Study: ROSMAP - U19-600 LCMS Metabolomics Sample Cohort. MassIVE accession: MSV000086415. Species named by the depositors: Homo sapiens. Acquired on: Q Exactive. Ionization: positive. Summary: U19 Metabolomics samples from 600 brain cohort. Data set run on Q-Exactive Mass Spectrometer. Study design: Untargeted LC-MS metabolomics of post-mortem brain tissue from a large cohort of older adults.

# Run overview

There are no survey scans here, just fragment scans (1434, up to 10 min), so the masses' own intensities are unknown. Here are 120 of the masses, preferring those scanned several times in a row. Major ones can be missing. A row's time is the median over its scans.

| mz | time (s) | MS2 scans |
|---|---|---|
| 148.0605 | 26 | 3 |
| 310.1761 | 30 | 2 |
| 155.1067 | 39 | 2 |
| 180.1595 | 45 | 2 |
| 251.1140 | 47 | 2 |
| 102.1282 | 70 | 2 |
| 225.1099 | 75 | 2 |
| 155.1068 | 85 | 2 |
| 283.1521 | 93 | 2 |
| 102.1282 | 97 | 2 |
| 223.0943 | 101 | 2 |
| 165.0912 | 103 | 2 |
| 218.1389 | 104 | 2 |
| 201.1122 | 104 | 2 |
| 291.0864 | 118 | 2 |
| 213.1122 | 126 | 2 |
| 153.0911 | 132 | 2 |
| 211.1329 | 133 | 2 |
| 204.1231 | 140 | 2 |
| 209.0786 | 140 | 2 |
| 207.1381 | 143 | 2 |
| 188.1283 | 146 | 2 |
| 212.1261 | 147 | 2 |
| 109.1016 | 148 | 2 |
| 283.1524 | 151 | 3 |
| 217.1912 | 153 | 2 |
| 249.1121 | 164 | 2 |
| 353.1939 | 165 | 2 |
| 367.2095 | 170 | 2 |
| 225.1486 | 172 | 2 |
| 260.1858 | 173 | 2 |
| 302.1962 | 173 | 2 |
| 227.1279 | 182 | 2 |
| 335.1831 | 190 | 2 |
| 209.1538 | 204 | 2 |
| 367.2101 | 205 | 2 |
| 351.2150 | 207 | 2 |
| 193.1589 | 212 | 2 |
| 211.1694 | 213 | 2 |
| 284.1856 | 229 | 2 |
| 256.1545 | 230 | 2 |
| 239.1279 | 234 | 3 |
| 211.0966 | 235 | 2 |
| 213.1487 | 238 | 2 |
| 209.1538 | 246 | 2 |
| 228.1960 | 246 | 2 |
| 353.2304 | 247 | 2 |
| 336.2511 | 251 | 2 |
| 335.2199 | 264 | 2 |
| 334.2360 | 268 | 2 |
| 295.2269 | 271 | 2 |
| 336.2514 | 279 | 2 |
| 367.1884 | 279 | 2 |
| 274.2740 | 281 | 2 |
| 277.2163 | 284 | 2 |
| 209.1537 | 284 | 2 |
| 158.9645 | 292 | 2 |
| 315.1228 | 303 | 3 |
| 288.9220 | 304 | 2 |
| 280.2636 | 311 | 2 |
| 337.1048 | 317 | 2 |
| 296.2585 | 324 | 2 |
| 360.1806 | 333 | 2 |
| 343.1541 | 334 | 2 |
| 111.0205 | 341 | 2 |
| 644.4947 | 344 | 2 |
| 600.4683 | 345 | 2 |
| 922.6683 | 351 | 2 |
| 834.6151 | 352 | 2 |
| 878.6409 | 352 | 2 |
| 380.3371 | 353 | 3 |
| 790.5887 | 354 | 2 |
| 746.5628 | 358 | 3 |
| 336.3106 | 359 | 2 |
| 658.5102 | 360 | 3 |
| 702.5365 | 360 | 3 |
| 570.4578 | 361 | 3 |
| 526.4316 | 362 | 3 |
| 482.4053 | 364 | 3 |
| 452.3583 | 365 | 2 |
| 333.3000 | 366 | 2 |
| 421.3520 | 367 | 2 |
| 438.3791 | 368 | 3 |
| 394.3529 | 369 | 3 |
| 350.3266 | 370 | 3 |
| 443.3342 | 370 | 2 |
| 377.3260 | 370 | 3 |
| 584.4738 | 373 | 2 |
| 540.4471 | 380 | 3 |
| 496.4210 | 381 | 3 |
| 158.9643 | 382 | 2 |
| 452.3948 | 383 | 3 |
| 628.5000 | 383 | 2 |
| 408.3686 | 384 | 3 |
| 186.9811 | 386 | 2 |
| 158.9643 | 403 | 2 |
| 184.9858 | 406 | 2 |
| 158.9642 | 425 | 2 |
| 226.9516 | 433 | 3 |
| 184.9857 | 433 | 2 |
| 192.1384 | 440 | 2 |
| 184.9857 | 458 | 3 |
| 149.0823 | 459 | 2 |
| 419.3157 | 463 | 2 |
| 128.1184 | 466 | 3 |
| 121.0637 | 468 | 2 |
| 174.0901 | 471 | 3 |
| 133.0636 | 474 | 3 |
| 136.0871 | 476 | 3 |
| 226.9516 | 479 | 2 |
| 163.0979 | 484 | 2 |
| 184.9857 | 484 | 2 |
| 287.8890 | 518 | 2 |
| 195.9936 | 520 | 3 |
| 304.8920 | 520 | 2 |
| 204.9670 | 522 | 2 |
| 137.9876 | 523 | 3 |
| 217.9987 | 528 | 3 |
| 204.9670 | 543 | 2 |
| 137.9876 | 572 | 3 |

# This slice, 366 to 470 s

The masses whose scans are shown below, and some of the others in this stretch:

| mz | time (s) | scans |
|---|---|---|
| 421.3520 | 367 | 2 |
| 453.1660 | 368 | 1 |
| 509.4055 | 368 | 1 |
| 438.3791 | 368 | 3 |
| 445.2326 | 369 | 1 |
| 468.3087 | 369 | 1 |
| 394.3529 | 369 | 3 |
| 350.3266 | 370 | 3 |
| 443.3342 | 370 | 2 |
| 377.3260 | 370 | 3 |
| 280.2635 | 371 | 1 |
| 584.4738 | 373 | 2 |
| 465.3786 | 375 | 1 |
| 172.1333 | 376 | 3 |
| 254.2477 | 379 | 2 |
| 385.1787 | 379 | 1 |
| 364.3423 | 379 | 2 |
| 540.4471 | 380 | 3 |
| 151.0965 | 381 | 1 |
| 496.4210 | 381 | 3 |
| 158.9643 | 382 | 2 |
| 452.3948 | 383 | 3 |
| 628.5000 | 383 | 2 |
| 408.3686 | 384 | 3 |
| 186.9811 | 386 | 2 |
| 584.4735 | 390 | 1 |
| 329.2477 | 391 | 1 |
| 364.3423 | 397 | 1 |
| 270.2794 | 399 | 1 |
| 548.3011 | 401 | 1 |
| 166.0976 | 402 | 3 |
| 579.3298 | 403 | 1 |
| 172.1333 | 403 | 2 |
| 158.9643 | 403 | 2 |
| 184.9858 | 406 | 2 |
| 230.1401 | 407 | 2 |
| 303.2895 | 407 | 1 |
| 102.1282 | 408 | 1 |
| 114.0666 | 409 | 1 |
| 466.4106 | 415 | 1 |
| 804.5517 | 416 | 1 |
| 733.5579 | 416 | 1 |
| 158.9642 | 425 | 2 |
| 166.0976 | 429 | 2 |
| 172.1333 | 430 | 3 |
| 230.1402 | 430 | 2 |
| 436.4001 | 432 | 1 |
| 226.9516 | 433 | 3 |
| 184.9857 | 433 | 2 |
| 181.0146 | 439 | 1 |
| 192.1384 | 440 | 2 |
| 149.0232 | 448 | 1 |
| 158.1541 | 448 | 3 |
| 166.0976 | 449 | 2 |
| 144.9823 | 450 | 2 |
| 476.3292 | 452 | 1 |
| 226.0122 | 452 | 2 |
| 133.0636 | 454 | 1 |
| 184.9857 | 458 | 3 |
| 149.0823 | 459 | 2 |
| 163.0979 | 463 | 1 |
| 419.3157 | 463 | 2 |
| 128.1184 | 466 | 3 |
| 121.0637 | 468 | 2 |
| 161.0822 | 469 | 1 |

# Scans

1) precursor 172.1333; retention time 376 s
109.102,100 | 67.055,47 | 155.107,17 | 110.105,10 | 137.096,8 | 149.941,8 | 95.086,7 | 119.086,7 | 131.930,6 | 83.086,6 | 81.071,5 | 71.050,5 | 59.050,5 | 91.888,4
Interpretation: C9H18NO2+; most likely C9H14O2 as [M+NH4]+. No structure assigned.
Peak assignments:
- 59.050 C3H7O+ (loss of C6H11NO)
- 67.055 C5H7+ (loss of C4H11NO2)
- 71.050 C4H7O+ (loss of C5H11NO)
- 81.071 C6H9+ (loss of C3H9NO2)
- 83.086 C6H11+ (loss of C3H7NO2)
- 95.086 C7H11+ (loss of C2H7NO2)
- 109.102 C8H13+ (loss of CH5NO2)
- 119.086 C9H11+ (loss of 2 H2O + NH3)
- 137.096 C9H13O+ (loss of H2O + NH3)
- 155.107 C9H15O2+ (loss of NH3)

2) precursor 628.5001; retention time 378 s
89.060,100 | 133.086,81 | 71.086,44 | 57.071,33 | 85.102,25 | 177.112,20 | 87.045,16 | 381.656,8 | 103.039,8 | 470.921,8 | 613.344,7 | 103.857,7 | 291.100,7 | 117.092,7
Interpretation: C32H70NO10+; most likely C32H66O10 as [M+NH4]+. No structure assigned.
Peak assignments:
- 57.071 C4H9+
- 71.086 C5H11+
- 85.102 C6H13+
- 87.045 C4H7O2+
- 89.060 C4H9O2+
- 103.039 C4H7O3+
- 117.092 C6H13O2+
- 133.086 C6H13O3+
- 177.112 C8H17O4+
Possible structures for C32H66O10 [M+NH4]+ (probability):
- 0.50 CCCCCCCCCCCCCCOCCOCCOCCOCCOCCOCCOCCOCCOCCO
- 0.50 other

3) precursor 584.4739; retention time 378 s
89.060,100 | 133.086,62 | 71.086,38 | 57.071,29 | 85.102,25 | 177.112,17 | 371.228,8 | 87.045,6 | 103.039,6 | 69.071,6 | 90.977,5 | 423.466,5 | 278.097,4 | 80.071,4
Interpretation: C30H66NO9+; most likely C30H62O9 as [M+NH4]+. No structure assigned.
Peak assignments:
- 57.071 C4H9+
- 69.071 C5H9+
- 71.086 C5H11+
- 85.102 C6H13+
- 87.045 C4H7O2+
- 89.060 C4H9O2+
- 103.039 C4H7O3+
- 133.086 C6H13O3+
- 177.112 C8H17O4+
- 371.228 C16H35O9+
Possible structures for C30H62O9 [M+NH4]+ (probability):
- 0.50 CCCCCCCCCCCCCCOCCOCCOCCOCCOCCOCCOCCOCCO
- 0.50 other

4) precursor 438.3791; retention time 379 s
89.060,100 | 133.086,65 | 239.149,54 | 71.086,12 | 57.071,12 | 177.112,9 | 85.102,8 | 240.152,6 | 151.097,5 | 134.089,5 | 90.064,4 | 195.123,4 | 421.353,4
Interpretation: C23H52NO6+; most likely C23H48O6 as [M+NH4]+. No structure assigned.
Peak assignments:
- 57.071 C4H9+
- 71.086 C5H11+
- 85.102 C6H13+
- 151.097 C6H15O4+
- 239.149 C10H23O6+ (loss of C13H29N)
Possible structures for C23H48O6 [M+NH4]+ (probability):
- 0.13 2-[2-[2-[2-(2-tridecoxyethoxy)ethoxy]ethoxy]ethoxy]ethanol, CCCCCCCCCCCCCOCCOCCOCCOCCOCCO
- 0.08 CCCCCCCCCCCC(C)OCCOCCOCCOCCOCCO (in silico)
- 0.03 CCCCCCCC(CCCCC)OCCOCCOCCOCCOCCO
- 0.76 other

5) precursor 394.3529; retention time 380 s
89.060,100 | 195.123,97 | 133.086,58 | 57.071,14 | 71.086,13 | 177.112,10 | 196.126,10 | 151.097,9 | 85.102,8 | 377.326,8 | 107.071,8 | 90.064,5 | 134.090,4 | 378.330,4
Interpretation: C21H48NO5+; most likely C21H44O5 as [M+NH4]+. No structure assigned.
Peak assignments:
- 57.071 C4H9+
- 71.086 C5H11+
- 85.102 C6H13+
- 107.071 C4H11O3+
- 151.097 C6H15O4+
- 195.123 C8H19O5+ (loss of C13H29N)

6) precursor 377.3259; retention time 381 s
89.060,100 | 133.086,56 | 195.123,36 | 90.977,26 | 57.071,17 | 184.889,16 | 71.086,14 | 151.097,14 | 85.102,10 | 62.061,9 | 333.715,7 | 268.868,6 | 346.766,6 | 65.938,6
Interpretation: Appears at about the same time as scan 5, and together they fit one molecule, C21H44O5, as [M+NH4]+ there and [M+H]+ here. The ion is then C21H45O5+.
Peak assignments:
- 57.071 C4H9+
- 71.086 C5H11+
- 85.102 C6H13+
- 151.097 C6H15O4+
- 195.123 C8H19O5+ (loss of C13H26)
Possible structures for C21H44O5 [M+H]+ (probability):
- 0.46 2-[2-[2-(2-tridecoxyethoxy)ethoxy]ethoxy]ethanol, CCCCCCCCCCCCCOCCOCCOCCOCCO
- 0.03 2-[2-[2-[2-(11-methyldodecoxy)ethoxy]ethoxy]ethoxy]ethanol, CC(C)CCCCCCCCCCOCCOCCOCCOCCO
- 0.51 other

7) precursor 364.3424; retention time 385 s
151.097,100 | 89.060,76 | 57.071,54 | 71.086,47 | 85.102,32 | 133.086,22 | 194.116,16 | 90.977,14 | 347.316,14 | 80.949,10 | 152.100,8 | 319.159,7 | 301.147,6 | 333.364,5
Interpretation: C20H46NO4+; most likely C20H42O4 as [M+NH4]+. No structure assigned.
Peak assignments:
- 57.071 C4H9+
- 71.086 C5H11+
- 85.102 C6H13+
- 151.097 C6H15O4+
- 347.316 C20H43O4+ (loss of NH3)
Possible structures for C20H42O4 [M+NH4]+ (probability):
- 0.44 2-[2-(2-tetradecoxyethoxy)ethoxy]ethanol, CCCCCCCCCCCCCCOCCOCCOCCO
- 0.56 other

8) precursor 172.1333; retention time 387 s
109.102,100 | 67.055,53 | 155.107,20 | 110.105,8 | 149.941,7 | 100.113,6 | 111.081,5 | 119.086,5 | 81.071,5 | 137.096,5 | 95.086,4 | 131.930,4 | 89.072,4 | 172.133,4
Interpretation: C9H18NO2+; most likely C9H14O2 as [M+NH4]+. No structure assigned.
Peak assignments:
- 67.055 C5H7+ (loss of C4H11NO2)
- 81.071 C6H9+ (loss of C3H9NO2)
- 95.086 C7H11+ (loss of C2H7NO2)
- 109.102 C8H13+ (loss of CH5NO2)
- 111.081 C7H11O+ (loss of C2H7NO)
- 119.086 C9H11+ (loss of 2 H2O + NH3)
- 137.096 C9H13O+ (loss of H2O + NH3)
- 155.107 C9H15O2+ (loss of NH3)
- 172.133 precursor

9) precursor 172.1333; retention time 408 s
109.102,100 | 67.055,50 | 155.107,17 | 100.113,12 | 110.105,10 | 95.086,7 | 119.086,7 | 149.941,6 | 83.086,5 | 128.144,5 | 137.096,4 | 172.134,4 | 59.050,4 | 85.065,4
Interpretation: C9H18NO2+; most likely C9H14O2 as [M+NH4]+. No structure assigned.
Peak assignments:
- 59.050 C3H7O+ (loss of C6H11NO)
- 67.055 C5H7+ (loss of C4H11NO2)
- 83.086 C6H11+ (loss of C3H7NO2)
- 95.086 C7H11+ (loss of C2H7NO2)
- 109.102 C8H13+ (loss of CH5NO2)
- 119.086 C9H11+ (loss of 2 H2O + NH3)
- 137.096 C9H13O+ (loss of H2O + NH3)
- 155.107 C9H15O2+ (loss of NH3)
- 172.134 precursor

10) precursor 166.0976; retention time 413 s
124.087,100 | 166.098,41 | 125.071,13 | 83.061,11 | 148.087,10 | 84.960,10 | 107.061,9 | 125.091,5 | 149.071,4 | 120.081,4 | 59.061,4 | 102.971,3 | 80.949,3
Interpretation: C8H12N3O+; most likely C8H11N3O as [M+H]+. No structure assigned.
Peak assignments:
- 83.061 C4H7N2+ (loss of C4H5NO)
- 107.061 C6H7N2+ (loss of C2H5NO)
- 124.087 C6H10N3+ (loss of C2H2O)
- 125.071 C6H9N2O+ (loss of C2H3N)
- 148.087 C8H10N3+ (loss of H2O)
- 149.071 C8H9N2O+ (loss of NH3)
- 166.098 precursor
Possible structures for C8H11N3O [M+H]+ (probability):
- 0.09 N-(2,5-dimethylpyrimidin-4-yl)acetamide, CC(=O)Nc1nc(C)ncc1C (in silico)
- 0.04 CC(=O)Nc1cnc(C)nc1C (in silico)
- 0.04 CC(=O)Nc1nc(C)cnc1C (in silico)
- 0.83 other

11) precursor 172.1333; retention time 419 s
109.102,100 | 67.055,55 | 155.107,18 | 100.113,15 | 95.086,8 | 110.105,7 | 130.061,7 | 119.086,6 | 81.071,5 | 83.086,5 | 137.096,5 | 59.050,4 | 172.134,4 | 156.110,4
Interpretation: C9H18NO2+; most likely C9H14O2 as [M+NH4]+. No structure assigned.
Peak assignments:
- 59.050 C3H7O+ (loss of C6H11NO)
- 67.055 C5H7+ (loss of C4H11NO2)
- 81.071 C6H9+ (loss of C3H9NO2)
- 83.086 C6H11+ (loss of C3H7NO2)
- 95.086 C7H11+ (loss of C2H7NO2)
- 109.102 C8H13+ (loss of CH5NO2)
- 119.086 C9H11+ (loss of 2 H2O + NH3)
- 137.096 C9H13O+ (loss of H2O + NH3)
- 155.107 C9H15O2+ (loss of NH3)
- 172.134 precursor

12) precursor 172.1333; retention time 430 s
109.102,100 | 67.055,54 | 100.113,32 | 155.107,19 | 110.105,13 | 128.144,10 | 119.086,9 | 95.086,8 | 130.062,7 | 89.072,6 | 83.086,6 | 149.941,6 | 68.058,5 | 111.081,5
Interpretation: Composition C9H18NO2+; not identified further.
Peak assignments:
- 67.055 C5H7+ (loss of C4H11NO2)
- 83.086 C6H11+ (loss of C3H7NO2)
- 95.086 C7H11+ (loss of C2H7NO2)
- 109.102 C8H13+ (loss of CH5NO2)
- 111.081 C7H11O+ (loss of C2H7NO)
- 119.086 C9H11+ (loss of 2 H2O + NH3)
- 155.107 C9H15O2+ (loss of NH3)

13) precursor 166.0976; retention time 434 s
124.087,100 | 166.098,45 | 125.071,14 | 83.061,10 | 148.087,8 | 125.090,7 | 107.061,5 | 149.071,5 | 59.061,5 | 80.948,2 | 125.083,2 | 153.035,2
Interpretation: C8H12N3O+; most likely C8H11N3O as [M+H]+. No structure assigned.
Peak assignments:
- 59.061 C2H7N2+ (loss of C6H5NO)
- 83.061 C4H7N2+ (loss of C4H5NO)
- 107.061 C6H7N2+ (loss of C2H5NO)
- 124.087 C6H10N3+ (loss of C2H2O)
- 125.071 C6H9N2O+ (loss of C2H3N)
- 148.087 C8H10N3+ (loss of H2O)
- 149.071 C8H9N2O+ (loss of NH3)
- 166.098 precursor
Possible structures for C8H11N3O [M+H]+ (probability):
- 0.09 N-(2,5-dimethylpyrimidin-4-yl)acetamide, CC(=O)Nc1nc(C)ncc1C (in silico)
- 0.04 CC(=O)Nc1cnc(C)nc1C (in silico)
- 0.04 CC(=O)Nc1nc(C)cnc1C (in silico)
- 0.83 other

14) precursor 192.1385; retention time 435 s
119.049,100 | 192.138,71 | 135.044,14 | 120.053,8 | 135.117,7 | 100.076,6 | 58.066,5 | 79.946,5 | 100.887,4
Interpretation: Composition C12H18NO+; not identified further.
Peak assignments:
- 58.066 C3H8N+ (loss of C9H10O)
- 100.076 C5H10NO+ (loss of C7H8)
- 119.049 C8H7O+ (loss of C4H11N)
- 135.117 C10H15+ (loss of C2H3NO)
- 192.138 precursor

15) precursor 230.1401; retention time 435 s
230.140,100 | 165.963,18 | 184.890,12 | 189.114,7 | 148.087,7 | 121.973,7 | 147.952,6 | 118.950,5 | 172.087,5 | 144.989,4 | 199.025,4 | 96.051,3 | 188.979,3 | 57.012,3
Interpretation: Tentative composition C12H16N5+. A better scan would help confirm this.

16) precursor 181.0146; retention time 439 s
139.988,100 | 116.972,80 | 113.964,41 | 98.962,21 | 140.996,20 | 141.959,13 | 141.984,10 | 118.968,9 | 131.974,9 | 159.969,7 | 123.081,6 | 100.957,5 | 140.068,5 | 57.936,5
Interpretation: Likely inorganic or metal-containing ion.

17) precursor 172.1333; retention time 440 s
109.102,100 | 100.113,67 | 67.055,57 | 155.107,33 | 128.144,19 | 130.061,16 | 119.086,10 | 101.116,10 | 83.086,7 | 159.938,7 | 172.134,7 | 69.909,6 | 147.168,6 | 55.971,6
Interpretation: Composition C9H18NO2+; not identified further.
Peak assignments:
- 67.055 C5H7+ (loss of C4H11NO2)
- 83.086 C6H11+ (loss of C3H7NO2)
- 109.102 C8H13+ (loss of CH5NO2)
- 119.086 C9H11+ (loss of 2 H2O + NH3)
- 155.107 C9H15O2+ (loss of NH3)
- 172.134 precursor

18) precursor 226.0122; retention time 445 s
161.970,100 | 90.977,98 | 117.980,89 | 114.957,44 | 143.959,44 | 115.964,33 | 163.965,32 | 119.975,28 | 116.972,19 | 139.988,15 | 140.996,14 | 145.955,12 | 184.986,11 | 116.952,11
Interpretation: Likely inorganic or metal-containing ion.

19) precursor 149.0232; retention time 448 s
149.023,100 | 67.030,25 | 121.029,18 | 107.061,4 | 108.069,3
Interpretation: Composition C8H5O3+; not identified further. A better scan would help confirm this.

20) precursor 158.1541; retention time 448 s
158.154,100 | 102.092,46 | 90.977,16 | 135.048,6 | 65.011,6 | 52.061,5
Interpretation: C9H20NO+; most likely C9H19NO as [M+H]+. No structure assigned.
Peak assignments:
- 102.092 C5H12NO+ (loss of C4H8)
- 158.154 precursor

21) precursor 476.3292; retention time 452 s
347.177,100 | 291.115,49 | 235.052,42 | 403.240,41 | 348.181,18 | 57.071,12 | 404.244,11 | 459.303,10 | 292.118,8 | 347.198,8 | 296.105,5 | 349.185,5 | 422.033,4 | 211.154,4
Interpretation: Tentatively bis(2,4-ditert-butylphenyl) hydrogen phosphite, CC(C)(C)c1ccc(OP(O)Oc2ccc(C(C)(C)C)cc2C(C)(C)C)c(C(C)(C)C)c1 (C28H43O3P, [M+NH4]+). Class: Benzene and substituted derivatives.
Peak assignments:
- 57.071 C4H9+
- 235.052 C12H12O3P+
- 291.115 C16H20O3P+ (loss of C12H27N)
- 347.177 C20H28O3P+ (loss of C8H19N)
- 403.240 C24H36O3P+ (loss of C4H11N)
- 459.303 C28H44O3P+ (loss of NH3)
Possible structures for C28H43O3P [M+NH4]+ (probability):
- 0.58 bis(2,4-ditert-butylphenyl) hydrogen phosphite, CC(C)(C)c1ccc(OP(O)Oc2ccc(C(C)(C)C)cc2C(C)(C)C)c(C(C)(C)C)c1
- 0.42 other

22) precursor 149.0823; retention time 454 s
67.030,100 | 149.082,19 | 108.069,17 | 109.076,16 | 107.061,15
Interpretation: C7H9N4+; most likely C7H8N4 as [M+H]+. No structure assigned.
Peak assignments:
- 67.030 C3H3N2+ (loss of C4H6N2)
- 107.061 C6H7N2+ (loss of CH2N2)
- 108.069 C6H8N2+•
- 109.076 C6H9N2+ (loss of CN2)
- 149.082 precursor
Possible structures for C7H8N4 [M+H]+ (probability):
- 0.39 (2,6-dimethylpyrimidin-4-yl)cyanamide, Cc1cc(NC#N)nc(C)n1
- 0.28 (4,6-Dimethylpyrimidin-2-yl)cyanamide, Cc1cc(C)nc(NC#N)n1
- 0.06 5,7-dimethyl-[1,2,4]triazolo[1,5-a]pyrimidine, Cc1cc(C)n2ncnc2n1
- 0.27 other

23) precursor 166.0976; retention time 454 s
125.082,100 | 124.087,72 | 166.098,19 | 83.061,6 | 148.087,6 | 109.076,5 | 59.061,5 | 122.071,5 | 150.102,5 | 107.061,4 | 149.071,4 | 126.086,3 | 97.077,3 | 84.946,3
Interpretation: C8H12N3O+; most likely C8H11N3O as [M+H]+. No structure assigned.

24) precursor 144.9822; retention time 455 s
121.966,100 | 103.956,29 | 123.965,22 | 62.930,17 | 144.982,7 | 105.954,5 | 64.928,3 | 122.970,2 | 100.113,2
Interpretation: Likely inorganic or metal-containing ion.

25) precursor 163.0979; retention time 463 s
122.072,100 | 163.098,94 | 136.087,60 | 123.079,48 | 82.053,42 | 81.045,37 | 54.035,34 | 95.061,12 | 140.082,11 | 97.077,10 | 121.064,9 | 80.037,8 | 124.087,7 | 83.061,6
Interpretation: Composition C8H11N4+; not identified further.
Peak assignments:
- 54.035 C3H4N+ (loss of C5H7N3)
- 81.045 C4H5N2+ (loss of C4H6N2)
- 83.061 C4H7N2+ (loss of C4H4N2)
- 95.061 C5H7N2+ (loss of C3H4N2)
- 97.077 C5H9N2+ (loss of C3H2N2)
- 122.072 C6H8N3+ (loss of C2H3N)
- 123.079 C6H9N3+•
- 124.087 C6H10N3+ (loss of C2HN)
- 136.087 C7H10N3+ (loss of HCN)
- 163.098 precursor

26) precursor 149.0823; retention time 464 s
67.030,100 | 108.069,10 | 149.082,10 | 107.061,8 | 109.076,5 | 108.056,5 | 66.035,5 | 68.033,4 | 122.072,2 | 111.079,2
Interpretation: C7H9N4+; most likely C7H8N4 as [M+H]+. No structure assigned.
Peak assignments:
- 66.035 C4H4N+ (loss of C3H5N3)
- 67.030 C3H3N2+ (loss of C4H6N2)
- 107.061 C6H7N2+ (loss of CH2N2)
- 108.056 C5H6N3+ (loss of C2H3N)
- 108.069 C6H8N2+•
- 109.076 C6H9N2+ (loss of CN2)
- 149.082 precursor
Possible structures for C7H8N4 [M+H]+ (probability):
- 0.40 (2,6-dimethylpyrimidin-4-yl)cyanamide, Cc1cc(NC#N)nc(C)n1
- 0.14 (4,6-Dimethylpyrimidin-2-yl)cyanamide, Cc1cc(C)nc(NC#N)n1
- 0.10 5,7-dimethyl-[1,2,4]triazolo[1,5-a]pyrimidine, Cc1cc(C)n2ncnc2n1
- 0.36 other

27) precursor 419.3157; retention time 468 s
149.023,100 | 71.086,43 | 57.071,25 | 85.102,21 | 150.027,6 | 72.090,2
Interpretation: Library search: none. Formula: undetermined. By mass alone: 149.023 C8H5O3+, 85.102 C6H13+. Commonly read as 149.023 (phthalate), though other structures fit.

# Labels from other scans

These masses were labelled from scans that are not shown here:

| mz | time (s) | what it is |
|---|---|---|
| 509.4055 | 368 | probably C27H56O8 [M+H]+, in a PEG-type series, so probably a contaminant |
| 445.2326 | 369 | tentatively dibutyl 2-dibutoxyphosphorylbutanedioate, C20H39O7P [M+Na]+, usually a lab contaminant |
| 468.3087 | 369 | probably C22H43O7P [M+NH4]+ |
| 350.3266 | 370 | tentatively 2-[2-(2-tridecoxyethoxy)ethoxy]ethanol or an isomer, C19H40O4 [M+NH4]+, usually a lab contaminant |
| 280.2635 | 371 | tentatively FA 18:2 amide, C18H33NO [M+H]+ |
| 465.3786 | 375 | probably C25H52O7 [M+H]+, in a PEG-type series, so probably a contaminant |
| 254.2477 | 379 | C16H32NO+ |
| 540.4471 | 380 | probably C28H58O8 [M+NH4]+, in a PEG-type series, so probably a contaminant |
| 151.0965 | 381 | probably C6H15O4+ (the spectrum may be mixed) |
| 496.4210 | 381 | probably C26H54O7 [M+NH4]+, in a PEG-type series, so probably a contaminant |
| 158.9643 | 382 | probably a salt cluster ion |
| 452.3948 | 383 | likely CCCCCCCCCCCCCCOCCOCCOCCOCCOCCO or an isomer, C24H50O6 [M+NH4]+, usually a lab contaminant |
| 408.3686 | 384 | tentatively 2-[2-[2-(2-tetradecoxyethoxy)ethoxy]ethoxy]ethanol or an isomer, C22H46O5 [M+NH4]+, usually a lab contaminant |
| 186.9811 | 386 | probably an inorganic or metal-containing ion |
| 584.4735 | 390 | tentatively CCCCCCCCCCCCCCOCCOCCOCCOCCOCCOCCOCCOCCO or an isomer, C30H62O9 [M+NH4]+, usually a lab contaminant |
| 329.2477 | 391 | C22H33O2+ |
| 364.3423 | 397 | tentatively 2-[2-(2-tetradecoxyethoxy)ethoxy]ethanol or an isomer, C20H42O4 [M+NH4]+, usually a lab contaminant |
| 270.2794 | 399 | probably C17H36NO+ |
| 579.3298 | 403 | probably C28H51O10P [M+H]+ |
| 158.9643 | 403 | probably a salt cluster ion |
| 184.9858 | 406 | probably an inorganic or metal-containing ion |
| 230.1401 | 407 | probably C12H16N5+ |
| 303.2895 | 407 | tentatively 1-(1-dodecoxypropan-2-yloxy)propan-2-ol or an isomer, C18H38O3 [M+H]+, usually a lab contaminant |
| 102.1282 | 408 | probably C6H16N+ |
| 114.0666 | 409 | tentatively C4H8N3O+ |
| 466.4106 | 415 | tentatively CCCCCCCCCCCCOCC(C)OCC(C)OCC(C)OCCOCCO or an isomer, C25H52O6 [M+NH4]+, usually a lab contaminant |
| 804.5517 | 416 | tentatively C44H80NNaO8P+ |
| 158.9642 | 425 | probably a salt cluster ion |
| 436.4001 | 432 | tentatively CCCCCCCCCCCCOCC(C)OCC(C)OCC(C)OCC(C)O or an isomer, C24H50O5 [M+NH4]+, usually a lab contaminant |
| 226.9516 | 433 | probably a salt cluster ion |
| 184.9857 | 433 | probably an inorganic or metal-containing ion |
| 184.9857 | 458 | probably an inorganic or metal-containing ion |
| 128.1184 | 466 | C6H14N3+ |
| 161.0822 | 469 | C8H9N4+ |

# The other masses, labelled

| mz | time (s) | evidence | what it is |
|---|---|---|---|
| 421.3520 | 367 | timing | probably [M+H]+ of the molecule that gives 438.3791 (C23H48O6), in a PEG-type series, so probably a contaminant |
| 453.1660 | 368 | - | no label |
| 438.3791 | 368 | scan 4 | probably C23H48O6 [M+NH4]+, in a PEG-type series, so probably a contaminant |
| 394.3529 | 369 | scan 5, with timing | probably [M+NH4]+ of the molecule that gives 377.3260 (C21H44O5), in a PEG-type series, so probably a contaminant |
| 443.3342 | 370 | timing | probably [M+Na]+ of the molecule that gives 438.3791 (C23H48O6), in a PEG-type series, so probably a contaminant |
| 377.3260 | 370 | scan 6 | probably C21H44O5 [M+H]+, in a PEG-type series, so probably a contaminant |
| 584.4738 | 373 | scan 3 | probably C30H62O9 [M+NH4]+, in a PEG-type series, so probably a contaminant |
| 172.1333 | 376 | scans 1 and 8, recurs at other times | probably C9H14O2 [M+NH4]+ (perhaps background, or a peak's tail) |
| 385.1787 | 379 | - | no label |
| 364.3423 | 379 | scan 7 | probably C20H42O4 [M+NH4]+, in a PEG-type series, so probably a contaminant |
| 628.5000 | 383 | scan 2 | probably C32H66O10 [M+NH4]+, in a PEG-type series, so probably a contaminant |
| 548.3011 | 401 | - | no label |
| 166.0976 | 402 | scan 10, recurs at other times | probably C8H11N3O [M+H]+ (perhaps background, or a peak's tail) |
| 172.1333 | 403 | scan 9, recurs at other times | probably C9H14O2 [M+NH4]+ (perhaps background, or a peak's tail) |
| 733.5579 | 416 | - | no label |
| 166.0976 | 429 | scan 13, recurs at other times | probably C8H11N3O [M+H]+ (perhaps background, or a peak's tail) |
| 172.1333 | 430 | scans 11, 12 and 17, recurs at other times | probably C9H14O2 [M+NH4]+ (perhaps background, or a peak's tail) |
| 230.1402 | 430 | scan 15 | tentatively C12H16N5+ |
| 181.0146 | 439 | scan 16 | probably an inorganic or metal-containing ion |
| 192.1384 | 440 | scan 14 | C12H18NO+ |
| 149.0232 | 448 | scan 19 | probably C8H5O3+ |
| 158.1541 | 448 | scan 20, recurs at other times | probably C9H19NO [M+H]+ (perhaps background, or a peak's tail) |
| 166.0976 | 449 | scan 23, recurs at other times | probably C8H11N3O [M+H]+ (perhaps background, or a peak's tail) |
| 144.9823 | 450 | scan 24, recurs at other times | probably an inorganic or metal-containing ion (perhaps background, or a peak's tail) |
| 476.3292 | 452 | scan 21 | tentatively bis(2,4-ditert-butylphenyl) hydrogen phosphite, C28H43O3P [M+NH4]+, usually a lab contaminant |
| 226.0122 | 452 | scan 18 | probably an inorganic or metal-containing ion |
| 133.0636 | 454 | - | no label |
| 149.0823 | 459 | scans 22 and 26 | probably C7H8N4 [M+H]+ |
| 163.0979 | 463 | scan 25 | C8H11N4+ |
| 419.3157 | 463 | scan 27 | no label |
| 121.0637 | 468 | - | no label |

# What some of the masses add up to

- At 368 s, 3 masses probably come from one molecule, C23H48O6, in a PEG-type series, so probably a contaminant: 438.3791 [M+NH4]+, 421.3520 [M+H]+ and 443.3342 [M+Na]+.
- At 370 s, 2 masses probably come from one molecule, C21H44O5, in a PEG-type series, so probably a contaminant: 377.3260 [M+H]+ and 394.3529 [M+NH4]+.